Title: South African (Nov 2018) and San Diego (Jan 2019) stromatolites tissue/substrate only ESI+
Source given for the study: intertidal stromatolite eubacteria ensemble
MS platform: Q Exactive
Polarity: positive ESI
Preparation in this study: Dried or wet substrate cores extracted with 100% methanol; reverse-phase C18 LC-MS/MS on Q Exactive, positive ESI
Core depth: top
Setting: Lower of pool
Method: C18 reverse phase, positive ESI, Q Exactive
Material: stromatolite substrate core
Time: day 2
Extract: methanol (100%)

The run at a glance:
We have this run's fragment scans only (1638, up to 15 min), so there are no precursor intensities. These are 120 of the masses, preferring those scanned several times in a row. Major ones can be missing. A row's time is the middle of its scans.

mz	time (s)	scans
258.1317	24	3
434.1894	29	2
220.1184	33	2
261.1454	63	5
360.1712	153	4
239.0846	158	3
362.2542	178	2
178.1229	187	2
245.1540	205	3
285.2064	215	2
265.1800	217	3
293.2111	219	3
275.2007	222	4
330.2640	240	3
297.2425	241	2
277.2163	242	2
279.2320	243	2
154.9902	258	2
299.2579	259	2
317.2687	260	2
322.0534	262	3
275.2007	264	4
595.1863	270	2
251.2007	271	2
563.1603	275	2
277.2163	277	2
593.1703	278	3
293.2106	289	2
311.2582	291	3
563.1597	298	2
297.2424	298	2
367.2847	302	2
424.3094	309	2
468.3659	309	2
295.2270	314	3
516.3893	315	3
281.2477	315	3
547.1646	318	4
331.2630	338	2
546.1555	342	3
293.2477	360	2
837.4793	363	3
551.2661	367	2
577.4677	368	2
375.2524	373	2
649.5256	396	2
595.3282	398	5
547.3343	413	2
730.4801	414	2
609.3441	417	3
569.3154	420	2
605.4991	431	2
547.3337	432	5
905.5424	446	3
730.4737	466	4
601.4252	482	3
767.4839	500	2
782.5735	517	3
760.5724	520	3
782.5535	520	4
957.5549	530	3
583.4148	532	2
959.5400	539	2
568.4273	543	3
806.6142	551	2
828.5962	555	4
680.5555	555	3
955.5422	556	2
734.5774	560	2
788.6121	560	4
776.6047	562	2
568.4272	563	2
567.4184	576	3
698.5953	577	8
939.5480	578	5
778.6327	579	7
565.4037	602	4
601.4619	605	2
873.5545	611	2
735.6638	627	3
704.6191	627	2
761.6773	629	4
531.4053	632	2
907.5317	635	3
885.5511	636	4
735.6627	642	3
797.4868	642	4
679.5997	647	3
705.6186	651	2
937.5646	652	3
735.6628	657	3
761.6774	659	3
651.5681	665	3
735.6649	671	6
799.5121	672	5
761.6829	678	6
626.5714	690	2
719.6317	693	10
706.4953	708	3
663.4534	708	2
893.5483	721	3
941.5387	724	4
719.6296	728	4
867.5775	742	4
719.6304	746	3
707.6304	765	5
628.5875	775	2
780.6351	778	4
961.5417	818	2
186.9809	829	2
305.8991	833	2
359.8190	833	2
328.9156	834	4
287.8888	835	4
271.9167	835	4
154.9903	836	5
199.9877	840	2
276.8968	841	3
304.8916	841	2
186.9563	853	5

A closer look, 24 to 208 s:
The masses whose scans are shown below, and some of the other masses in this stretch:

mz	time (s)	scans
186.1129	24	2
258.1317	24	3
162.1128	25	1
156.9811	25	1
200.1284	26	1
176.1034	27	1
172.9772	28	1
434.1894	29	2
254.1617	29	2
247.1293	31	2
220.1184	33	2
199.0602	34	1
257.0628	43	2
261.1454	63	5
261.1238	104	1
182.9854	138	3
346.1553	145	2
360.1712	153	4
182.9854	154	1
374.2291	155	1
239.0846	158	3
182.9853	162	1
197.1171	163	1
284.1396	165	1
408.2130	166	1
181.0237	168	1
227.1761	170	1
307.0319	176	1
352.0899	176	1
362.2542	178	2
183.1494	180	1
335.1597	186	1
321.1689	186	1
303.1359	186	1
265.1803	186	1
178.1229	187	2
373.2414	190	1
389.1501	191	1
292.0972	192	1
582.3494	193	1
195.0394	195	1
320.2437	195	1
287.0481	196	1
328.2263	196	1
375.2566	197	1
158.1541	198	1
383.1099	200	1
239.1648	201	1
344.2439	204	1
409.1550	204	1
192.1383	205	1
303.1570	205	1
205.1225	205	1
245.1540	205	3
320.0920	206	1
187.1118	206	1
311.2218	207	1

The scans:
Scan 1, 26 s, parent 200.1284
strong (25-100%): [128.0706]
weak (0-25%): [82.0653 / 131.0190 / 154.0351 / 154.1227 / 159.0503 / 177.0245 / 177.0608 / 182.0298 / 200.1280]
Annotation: Likely formula C10H17NO3 ([M+H]+, ion C10H18NO3+). Class: Carboxylic acids and derivatives.
Peak formulas, by exact mass:
- 82.0653: C5H8N+
- 128.0706: C6H10NO2+ (loss of C4H8O)
- 200.1280: C10H18NO3+ (precursor)
Chance of each structure for C10H17NO3 [M+H]+:
- CCC(=O)CC1CCCC(C(=O)O)N1 (in silico) 0.17
- other 0.83

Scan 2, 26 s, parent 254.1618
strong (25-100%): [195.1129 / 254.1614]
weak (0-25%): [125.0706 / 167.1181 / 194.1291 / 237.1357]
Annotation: [M+H]+ of C11H19N5O2; a weak lead is Verpacamide A, NC(N)=NCCCC1NC(=O)C2CCCN2C1=O or something close to it. Class: Carboxylic acids and derivatives.
Peak formulas, by exact mass:
- 167.1181: C9H15N2O+ (loss of C2H5N3O)
- 194.1291: C10H16N3O+ (loss of CH4N2O)
- 195.1129: C10H15N2O2+ (loss of CH5N3)
- 254.1614: C11H20N5O2+ (precursor)

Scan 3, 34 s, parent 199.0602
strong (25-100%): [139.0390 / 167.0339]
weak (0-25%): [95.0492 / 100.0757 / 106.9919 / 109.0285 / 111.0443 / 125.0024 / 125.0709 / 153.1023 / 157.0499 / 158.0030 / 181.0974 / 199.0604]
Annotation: Likely formula C9H10O5 ([M+H]+, ion C9H11O5+).
Peak formulas, by exact mass:
- 95.0492: C6H7O+
- 109.0285: C6H5O2+ (loss of C3H6O3)
- 111.0443: C6H7O2+ (loss of C3H4O3)
- 139.0390: C7H7O3+ (loss of C2H4O2)
- 157.0499: C7H9O4+ (loss of C2H2O)
- 167.0339: C8H7O4+ (loss of CH4O)
- 199.0604: C9H11O5+ (precursor)

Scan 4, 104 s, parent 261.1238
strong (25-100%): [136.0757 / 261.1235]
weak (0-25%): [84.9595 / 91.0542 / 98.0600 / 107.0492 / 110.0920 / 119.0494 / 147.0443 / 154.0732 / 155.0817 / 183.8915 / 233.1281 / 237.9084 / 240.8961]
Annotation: [M+H]+ of C14H16N2O3. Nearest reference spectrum cyclo(tyrosyl-prolyl), O=C1C(Cc2ccc(O)cc2)N=C(O)C2CCCN12; the fit is partial, so an isomer is as likely. (Organic acids and derivatives / Carboxylic acids and derivatives).
Peak formulas, by exact mass:
- 98.0600: C5H8NO+
- 107.0492: C7H7O+
- 119.0494: C8H7O+
- 136.0757: C8H10NO+
- 147.0443: C9H7O2+
- 155.0817: C7H11N2O2+
- 233.1281: C13H17N2O2+ (loss of CO)
- 261.1235: C14H17N2O3+ (precursor)

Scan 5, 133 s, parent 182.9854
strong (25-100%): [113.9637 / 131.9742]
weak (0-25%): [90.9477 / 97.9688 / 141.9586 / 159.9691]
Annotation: Reads as inorganic or metal-containing ion.

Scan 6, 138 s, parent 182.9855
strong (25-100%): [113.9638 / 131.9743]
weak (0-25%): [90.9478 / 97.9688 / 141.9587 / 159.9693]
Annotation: Reads as inorganic or metal-containing ion.

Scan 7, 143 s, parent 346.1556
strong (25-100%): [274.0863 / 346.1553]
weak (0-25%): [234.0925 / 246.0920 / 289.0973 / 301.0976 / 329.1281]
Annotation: Likely formula C21H19N3O2 ([M+H]+, ion C21H20N3O2+).
Peak formulas, by exact mass:
- 246.0920: C17H12NO+
- 274.0863: C18H12NO2+ (loss of C3H8N2)
- 289.0973: C18H13N2O2+ (loss of C3H7N)
- 329.1281: C21H17N2O2+ (loss of NH3)
- 346.1553: C21H20N3O2+ (precursor)

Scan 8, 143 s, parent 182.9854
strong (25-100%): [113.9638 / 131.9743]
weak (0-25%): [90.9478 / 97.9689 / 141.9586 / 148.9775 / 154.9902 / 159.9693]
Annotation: Reads as inorganic or metal-containing ion.

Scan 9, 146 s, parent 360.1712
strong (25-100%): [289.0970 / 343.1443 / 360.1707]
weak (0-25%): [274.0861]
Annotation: Ion formula probably C22H22N3O2+.
Peak formulas, by exact mass:
- 274.0861: C18H12NO2+ (loss of C4H10N2)
- 289.0970: C18H13N2O2+ (loss of C4H9N)
- 343.1443: C22H19N2O2+ (loss of NH3)
- 360.1707: C22H22N3O2+ (precursor)

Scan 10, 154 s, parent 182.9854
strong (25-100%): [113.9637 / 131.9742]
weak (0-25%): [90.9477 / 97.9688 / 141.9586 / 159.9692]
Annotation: Reads as inorganic or metal-containing ion.

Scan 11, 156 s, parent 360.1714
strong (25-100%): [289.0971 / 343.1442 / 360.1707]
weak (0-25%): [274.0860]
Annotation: Ion formula probably C22H22N3O2+.
Peak formulas, by exact mass:
- 274.0860: C18H12NO2+ (loss of C4H10N2)
- 289.0971: C18H13N2O2+ (loss of C4H9N)
- 343.1442: C22H19N2O2+ (loss of NH3)
- 360.1707: C22H22N3O2+ (precursor)

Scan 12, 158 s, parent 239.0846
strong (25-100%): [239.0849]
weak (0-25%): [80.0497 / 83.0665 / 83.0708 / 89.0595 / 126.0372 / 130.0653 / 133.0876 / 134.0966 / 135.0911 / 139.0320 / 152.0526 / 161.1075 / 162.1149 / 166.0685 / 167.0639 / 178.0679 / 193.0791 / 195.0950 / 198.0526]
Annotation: The ion is C11H15N2O2S+.
Peak formulas, by exact mass:
- 80.0497: C5H6N+
- 126.0372: C6H8NS+
- 130.0653: C9H8N+
- 134.0966: C9H12N+
- 135.0911: C8H11N2+
- 139.0320: C6H7N2S+
- 152.0526: C8H10NS+ (loss of C3H5NO2)
- 161.1075: C10H13N2+ (loss of CH2O2S)
- 162.1149: C10H14N2+•
- 166.0685: C9H12NS+ (loss of C2H3NO2)
- 167.0639: C8H11N2S+ (loss of C3H4O2)
- 178.0679: C10H12NS+ (loss of CH3NO2)
- 193.0791: C10H13N2S+ (loss of CH2O2)
- 195.0950: C10H15N2S+ (loss of CO2)
- 239.0849: C11H15N2O2S+ (precursor)

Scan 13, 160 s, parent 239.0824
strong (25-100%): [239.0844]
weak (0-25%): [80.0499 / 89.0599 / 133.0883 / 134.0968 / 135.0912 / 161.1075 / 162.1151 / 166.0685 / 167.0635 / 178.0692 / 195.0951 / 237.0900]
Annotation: Fragments with one fitting formula: 161.1075 C10H13N2+, 80.0499 C5H6N+. Formula: undetermined. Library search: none.

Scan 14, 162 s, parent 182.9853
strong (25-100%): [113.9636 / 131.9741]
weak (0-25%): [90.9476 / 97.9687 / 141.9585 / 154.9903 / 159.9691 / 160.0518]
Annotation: Reads as inorganic or metal-containing ion.

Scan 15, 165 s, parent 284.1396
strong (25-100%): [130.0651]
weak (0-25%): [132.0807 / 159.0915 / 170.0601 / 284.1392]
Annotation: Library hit: cyclo(L-Trp-L-Pro); C16H17N3O2; [M+H]+; O=C1NC(Cc2c[nH]c3ccccc23)C(=O)N2CCCC12. Isomers are not excluded.
Peak formulas, by exact mass:
- 130.0651: C9H8N+ indolylmethyl (quinolinium)
- 132.0807: C9H10N+
- 159.0915: C10H11N2+ tryptophan immonium
- 170.0601: C11H8NO+
- 284.1392: C16H18N3O2+ (precursor)

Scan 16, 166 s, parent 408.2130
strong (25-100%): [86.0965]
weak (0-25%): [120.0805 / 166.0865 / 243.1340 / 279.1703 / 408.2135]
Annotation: Likely formula C20H29N3O6 ([M+H]+, ion C20H30N3O6+). Class: Carboxylic acids and derivatives.
Peak formulas, by exact mass:
- 86.0965: C5H12N+
- 120.0805: C8H10N+
- 166.0865: C9H12NO2+
- 243.1340: C11H19N2O4+
- 279.1703: C15H23N2O3+
- 408.2135: C20H30N3O6+ (precursor)
Chance of each structure for C20H29N3O6 [M+H]+:
- CC(C)CC(NC(=O)CCC(N)C(=O)O)C(=O)NC(Cc1ccccc1)C(=O)O (in silico) 0.20
- CCC(C)C(NC(=O)CCC(N)C(=O)O)C(=O)NC(Cc1ccccc1)C(=O)O 0.12
- other 0.68

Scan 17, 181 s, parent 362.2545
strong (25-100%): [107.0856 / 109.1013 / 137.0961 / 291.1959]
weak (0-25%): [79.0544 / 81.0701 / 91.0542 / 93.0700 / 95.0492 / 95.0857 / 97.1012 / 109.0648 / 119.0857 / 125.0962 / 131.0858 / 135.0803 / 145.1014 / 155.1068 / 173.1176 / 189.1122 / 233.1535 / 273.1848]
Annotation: Likely formula C18H32O6 ([M+NH4]+, ion C18H36NO6+).
Peak formulas, by exact mass:
- 79.0544: C6H7+
- 81.0701: C6H9+
- 91.0542: C7H7+
- 93.0700: C7H9+
- 95.0492: C6H7O+
- 95.0857: C7H11+
- 97.1012: C7H13+
- 107.0856: C8H11+
- 109.0648: C7H9O+
- 109.1013: C8H13+
- 119.0857: C9H11+
- 125.0962: C8H13O+
- 131.0858: C10H11+
- 135.0803: C9H11O+
- 137.0961: C9H13O+
- 145.1014: C11H13+
- 155.1068: C9H15O2+
- 173.1176: C9H17O3+
- 189.1122: C9H17O4+
- 233.1535: C15H21O2+
- 273.1848: C18H25O2+
- 291.1959: C18H27O3+
Chance of each structure for C18H32O6 [M+NH4]+:
- delta14-10-PhytoF, CCC(O)C=CC1OC(C(O)CCCCCCCC(=O)O)CC1O 0.13
- delta14-9-PhytoF, CCC(O)C=CC(O)C1CC(O)C(CCCCCCCC(=O)O)O1 0.09
- delta10-13-PhytoF, CCC1OC(C(O)C=CC(O)CCCCCCCC(=O)O)CC1O 0.04
- FA 18:2+4O, CCC(O)C1CC(O)C(C=CC(O)CCCCCCCC(=O)O)O1 0.04
- other 0.70

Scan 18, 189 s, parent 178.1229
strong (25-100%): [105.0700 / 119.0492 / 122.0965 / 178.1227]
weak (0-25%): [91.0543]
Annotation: [M+H]+ of C11H15NO, probably N-Phenethylpropionamide, CCC(=O)NCCc1ccccc1.
Peak formulas, by exact mass:
- 91.0543: C7H7+ benzyl/tropylium
- 105.0700: C8H9+ (loss of C3H7NO)
- 119.0492: C8H7O+ (loss of C3H9N)
- 122.0965: C8H12N+ (loss of C3H4O)
- 178.1227: C11H16NO+ (precursor)
Chance of each structure for C11H15NO [M+H]+:
- N-Phenethylpropionamide, CCC(=O)NCCc1ccccc1 0.77
- other 0.23

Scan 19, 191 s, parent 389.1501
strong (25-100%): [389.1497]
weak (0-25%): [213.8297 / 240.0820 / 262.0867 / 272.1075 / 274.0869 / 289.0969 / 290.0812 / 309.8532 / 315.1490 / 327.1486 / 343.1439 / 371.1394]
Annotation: The ion is C23H21N2O4+.
Peak formulas, by exact mass:
- 262.0867: C17H12NO2+
- 272.1075: C19H14NO+
- 274.0869: C18H12NO2+
- 289.0969: C18H13N2O2+
- 290.0812: C18H12NO3+ (loss of C5H9NO)
- 315.1490: C21H19N2O+ (loss of C2H2O3)
- 327.1486: C22H19N2O+ (loss of CH2O3)
- 343.1439: C22H19N2O2+ (loss of CH2O2)
- 371.1394: C23H19N2O3+ (loss of H2O)
- 389.1497: C23H21N2O4+ (precursor)

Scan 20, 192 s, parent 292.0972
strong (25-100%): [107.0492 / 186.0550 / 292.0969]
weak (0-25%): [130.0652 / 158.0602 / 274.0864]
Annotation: Likely formula C18H13NO3 ([M+H]+, ion C18H14NO3+).
Peak formulas, by exact mass:
- 107.0492: C7H7O+
- 158.0602: C10H8NO+
- 186.0550: C11H8NO2+
- 274.0864: C18H12NO2+ (loss of H2O)
- 292.0969: C18H14NO3+ (precursor)

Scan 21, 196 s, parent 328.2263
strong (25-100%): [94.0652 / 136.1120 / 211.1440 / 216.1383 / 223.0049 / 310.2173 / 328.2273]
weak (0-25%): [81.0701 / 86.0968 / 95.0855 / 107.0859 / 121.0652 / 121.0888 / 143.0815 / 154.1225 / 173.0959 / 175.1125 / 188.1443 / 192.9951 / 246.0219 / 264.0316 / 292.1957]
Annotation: Likely formula C21H29NO2 ([M+H]+, ion C21H30NO2+).
Peak formulas, by exact mass:
- 81.0701: C6H9+
- 86.0968: C5H12N+
- 94.0652: C6H8N+
- 95.0855: C7H11+
- 107.0859: C8H11+
- 121.0652: C8H9O+
- 136.1120: C9H14N+
- 154.1225: C9H16NO+
- 173.0959: C12H13O+
- 175.1125: C12H15O+
- 188.1443: C13H18N+
- 216.1383: C14H18NO+
- 310.2173: C21H28NO+ (loss of H2O)
- 328.2273: C21H30NO2+ (precursor)

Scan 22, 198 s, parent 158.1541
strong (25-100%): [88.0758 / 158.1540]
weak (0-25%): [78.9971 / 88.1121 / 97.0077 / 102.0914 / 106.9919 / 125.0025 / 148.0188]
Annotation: Likely formula C9H19NO ([M+H]+, ion C9H20NO+).
Peak formulas, by exact mass:
- 88.0758: C4H10NO+ (loss of C5H10)
- 88.1121: C5H14N+ (loss of C4H6O)
- 158.1540: C9H20NO+ (precursor)
Chance of each structure for C9H19NO [M+H]+:
- Nonanamide, CCCCCCCCC(N)=O 0.34
- other 0.66

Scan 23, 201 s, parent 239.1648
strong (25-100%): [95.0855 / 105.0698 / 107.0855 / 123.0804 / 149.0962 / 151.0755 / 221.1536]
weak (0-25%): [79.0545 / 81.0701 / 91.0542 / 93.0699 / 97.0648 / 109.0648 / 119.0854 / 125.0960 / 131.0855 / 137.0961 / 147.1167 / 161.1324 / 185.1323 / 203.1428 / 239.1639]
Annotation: The ion is C14H23O3+.
Peak formulas, by exact mass:
- 79.0545: C6H7+
- 81.0701: C6H9+
- 91.0542: C7H7+
- 93.0699: C7H9+
- 95.0855: C7H11+
- 97.0648: C6H9O+
- 105.0698: C8H9+
- 107.0855: C8H11+
- 109.0648: C7H9O+
- 119.0854: C9H11+
- 123.0804: C8H11O+
- 125.0960: C8H13O+
- 131.0855: C10H11+
- 137.0961: C9H13O+
- 147.1167: C11H15+ (loss of C3H8O3)
- 149.0962: C10H13O+ (loss of C4H10O2)
- 151.0755: C9H11O2+ (loss of C5H12O)
- 161.1324: C12H17+ (loss of C2H6O3)
- 185.1323: C14H17+ (loss of 3 H2O)
- 203.1428: C14H19O+ (loss of 2 H2O)
- 221.1536: C14H21O2+ (loss of H2O)
- 239.1639: C14H23O3+ (precursor)

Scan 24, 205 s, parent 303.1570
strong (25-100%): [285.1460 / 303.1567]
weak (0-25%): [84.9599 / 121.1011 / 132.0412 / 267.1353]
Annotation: Likely formula C16H24O4 ([M+Na]+, ion C16H24NaO4+).
Peak formulas, by exact mass:
- 285.1460: C16H22NaO3+ (loss of H2O)
- 303.1567: C16H24NaO4+ (precursor)

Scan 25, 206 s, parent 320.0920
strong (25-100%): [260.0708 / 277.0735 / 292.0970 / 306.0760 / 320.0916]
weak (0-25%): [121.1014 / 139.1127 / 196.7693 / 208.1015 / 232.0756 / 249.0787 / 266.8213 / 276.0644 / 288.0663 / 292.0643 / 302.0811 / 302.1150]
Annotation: The ion is C19H14NO4+.
Peak formulas, by exact mass:
- 232.0756: C16H10NO+ (loss of C3H4O3)
- 249.0787: C16H11NO2+•
- 260.0708: C17H10NO2+ (loss of C2H4O2)
- 277.0735: C17H11NO3+•
- 288.0663: C18H10NO3+ (loss of CH4O)
- 292.0970: C18H14NO3+ (loss of CO)
- 302.0811: C19H12NO3+ (loss of H2O)
- 306.0760: C18H12NO4+ (loss of CH2)
- 320.0916: C19H14NO4+ (precursor)

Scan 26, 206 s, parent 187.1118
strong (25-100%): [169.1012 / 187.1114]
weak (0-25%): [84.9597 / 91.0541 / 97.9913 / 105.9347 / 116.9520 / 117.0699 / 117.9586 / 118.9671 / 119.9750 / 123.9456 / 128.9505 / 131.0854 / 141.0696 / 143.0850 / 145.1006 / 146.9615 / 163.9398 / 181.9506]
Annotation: The ion is C13H15O+.
Peak formulas, by exact mass:
- 91.0541: C7H7+ (loss of C6H8O)
- 117.0699: C9H9+ (loss of C4H6O)
- 131.0854: C10H11+ (loss of C3H4O)
- 141.0696: C11H9+ (loss of C2H6O)
- 143.0850: C11H11+ (loss of C2H4O)
- 145.1006: C11H13+ (loss of C2H2O)
- 169.1012: C13H13+ (loss of H2O)
- 187.1114: C13H15O+ (precursor)

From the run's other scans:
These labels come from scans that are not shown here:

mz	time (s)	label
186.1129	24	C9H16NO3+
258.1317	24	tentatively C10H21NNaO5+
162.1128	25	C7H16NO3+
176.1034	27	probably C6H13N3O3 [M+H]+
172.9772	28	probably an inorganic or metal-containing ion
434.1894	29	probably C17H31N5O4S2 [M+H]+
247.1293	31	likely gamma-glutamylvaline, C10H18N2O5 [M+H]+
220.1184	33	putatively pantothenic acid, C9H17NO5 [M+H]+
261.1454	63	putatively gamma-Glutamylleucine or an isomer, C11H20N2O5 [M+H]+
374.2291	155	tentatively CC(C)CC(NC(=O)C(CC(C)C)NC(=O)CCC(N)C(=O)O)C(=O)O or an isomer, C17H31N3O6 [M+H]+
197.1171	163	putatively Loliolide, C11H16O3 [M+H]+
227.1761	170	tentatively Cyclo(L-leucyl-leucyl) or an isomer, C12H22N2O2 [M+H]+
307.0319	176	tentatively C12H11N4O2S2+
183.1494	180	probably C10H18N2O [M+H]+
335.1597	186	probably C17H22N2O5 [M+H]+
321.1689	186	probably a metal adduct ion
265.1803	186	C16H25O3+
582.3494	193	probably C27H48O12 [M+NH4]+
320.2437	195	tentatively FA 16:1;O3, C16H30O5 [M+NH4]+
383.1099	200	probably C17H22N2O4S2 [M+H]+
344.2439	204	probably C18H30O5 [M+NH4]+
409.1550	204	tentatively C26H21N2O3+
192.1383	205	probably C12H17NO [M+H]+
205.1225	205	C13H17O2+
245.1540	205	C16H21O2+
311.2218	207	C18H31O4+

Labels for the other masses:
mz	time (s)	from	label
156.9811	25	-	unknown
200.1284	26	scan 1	probably C10H17NO3 [M+H]+
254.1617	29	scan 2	tentatively Verpacamide A or an isomer, C11H19N5O2 [M+H]+
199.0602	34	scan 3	probably C9H10O5 [M+H]+
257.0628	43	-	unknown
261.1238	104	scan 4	tentatively cyclo(tyrosyl-prolyl) or an isomer, C14H16N2O3 [M+H]+
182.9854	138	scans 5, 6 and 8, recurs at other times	probably an inorganic or metal-containing ion (perhaps background, or a peak's tail)
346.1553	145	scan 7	probably C21H19N3O2 [M+H]+
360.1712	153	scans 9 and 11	tentatively C22H22N3O2+
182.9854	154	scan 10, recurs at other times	probably an inorganic or metal-containing ion (perhaps background, or a peak's tail)
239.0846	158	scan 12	C11H15N2O2S+
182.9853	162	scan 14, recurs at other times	probably an inorganic or metal-containing ion (perhaps background, or a peak's tail)
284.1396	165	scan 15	putatively cyclo(L-Trp-L-Pro), C16H17N3O2 [M+H]+
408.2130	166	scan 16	probably C20H29N3O6 [M+H]+
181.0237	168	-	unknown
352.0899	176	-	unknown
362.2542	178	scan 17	probably C18H32O6 [M+NH4]+
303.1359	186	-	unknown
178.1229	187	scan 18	likely N-Phenethylpropionamide, C11H15NO [M+H]+
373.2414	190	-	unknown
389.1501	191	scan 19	C23H21N2O4+
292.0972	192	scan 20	probably C18H13NO3 [M+H]+
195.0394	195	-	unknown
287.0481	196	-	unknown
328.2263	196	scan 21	probably C21H29NO2 [M+H]+
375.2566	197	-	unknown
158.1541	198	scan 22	probably C9H19NO [M+H]+
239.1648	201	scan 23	C14H23O3+
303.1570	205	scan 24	probably C16H24O4 [M+Na]+
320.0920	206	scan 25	C19H14NO4+
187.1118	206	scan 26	C13H15O+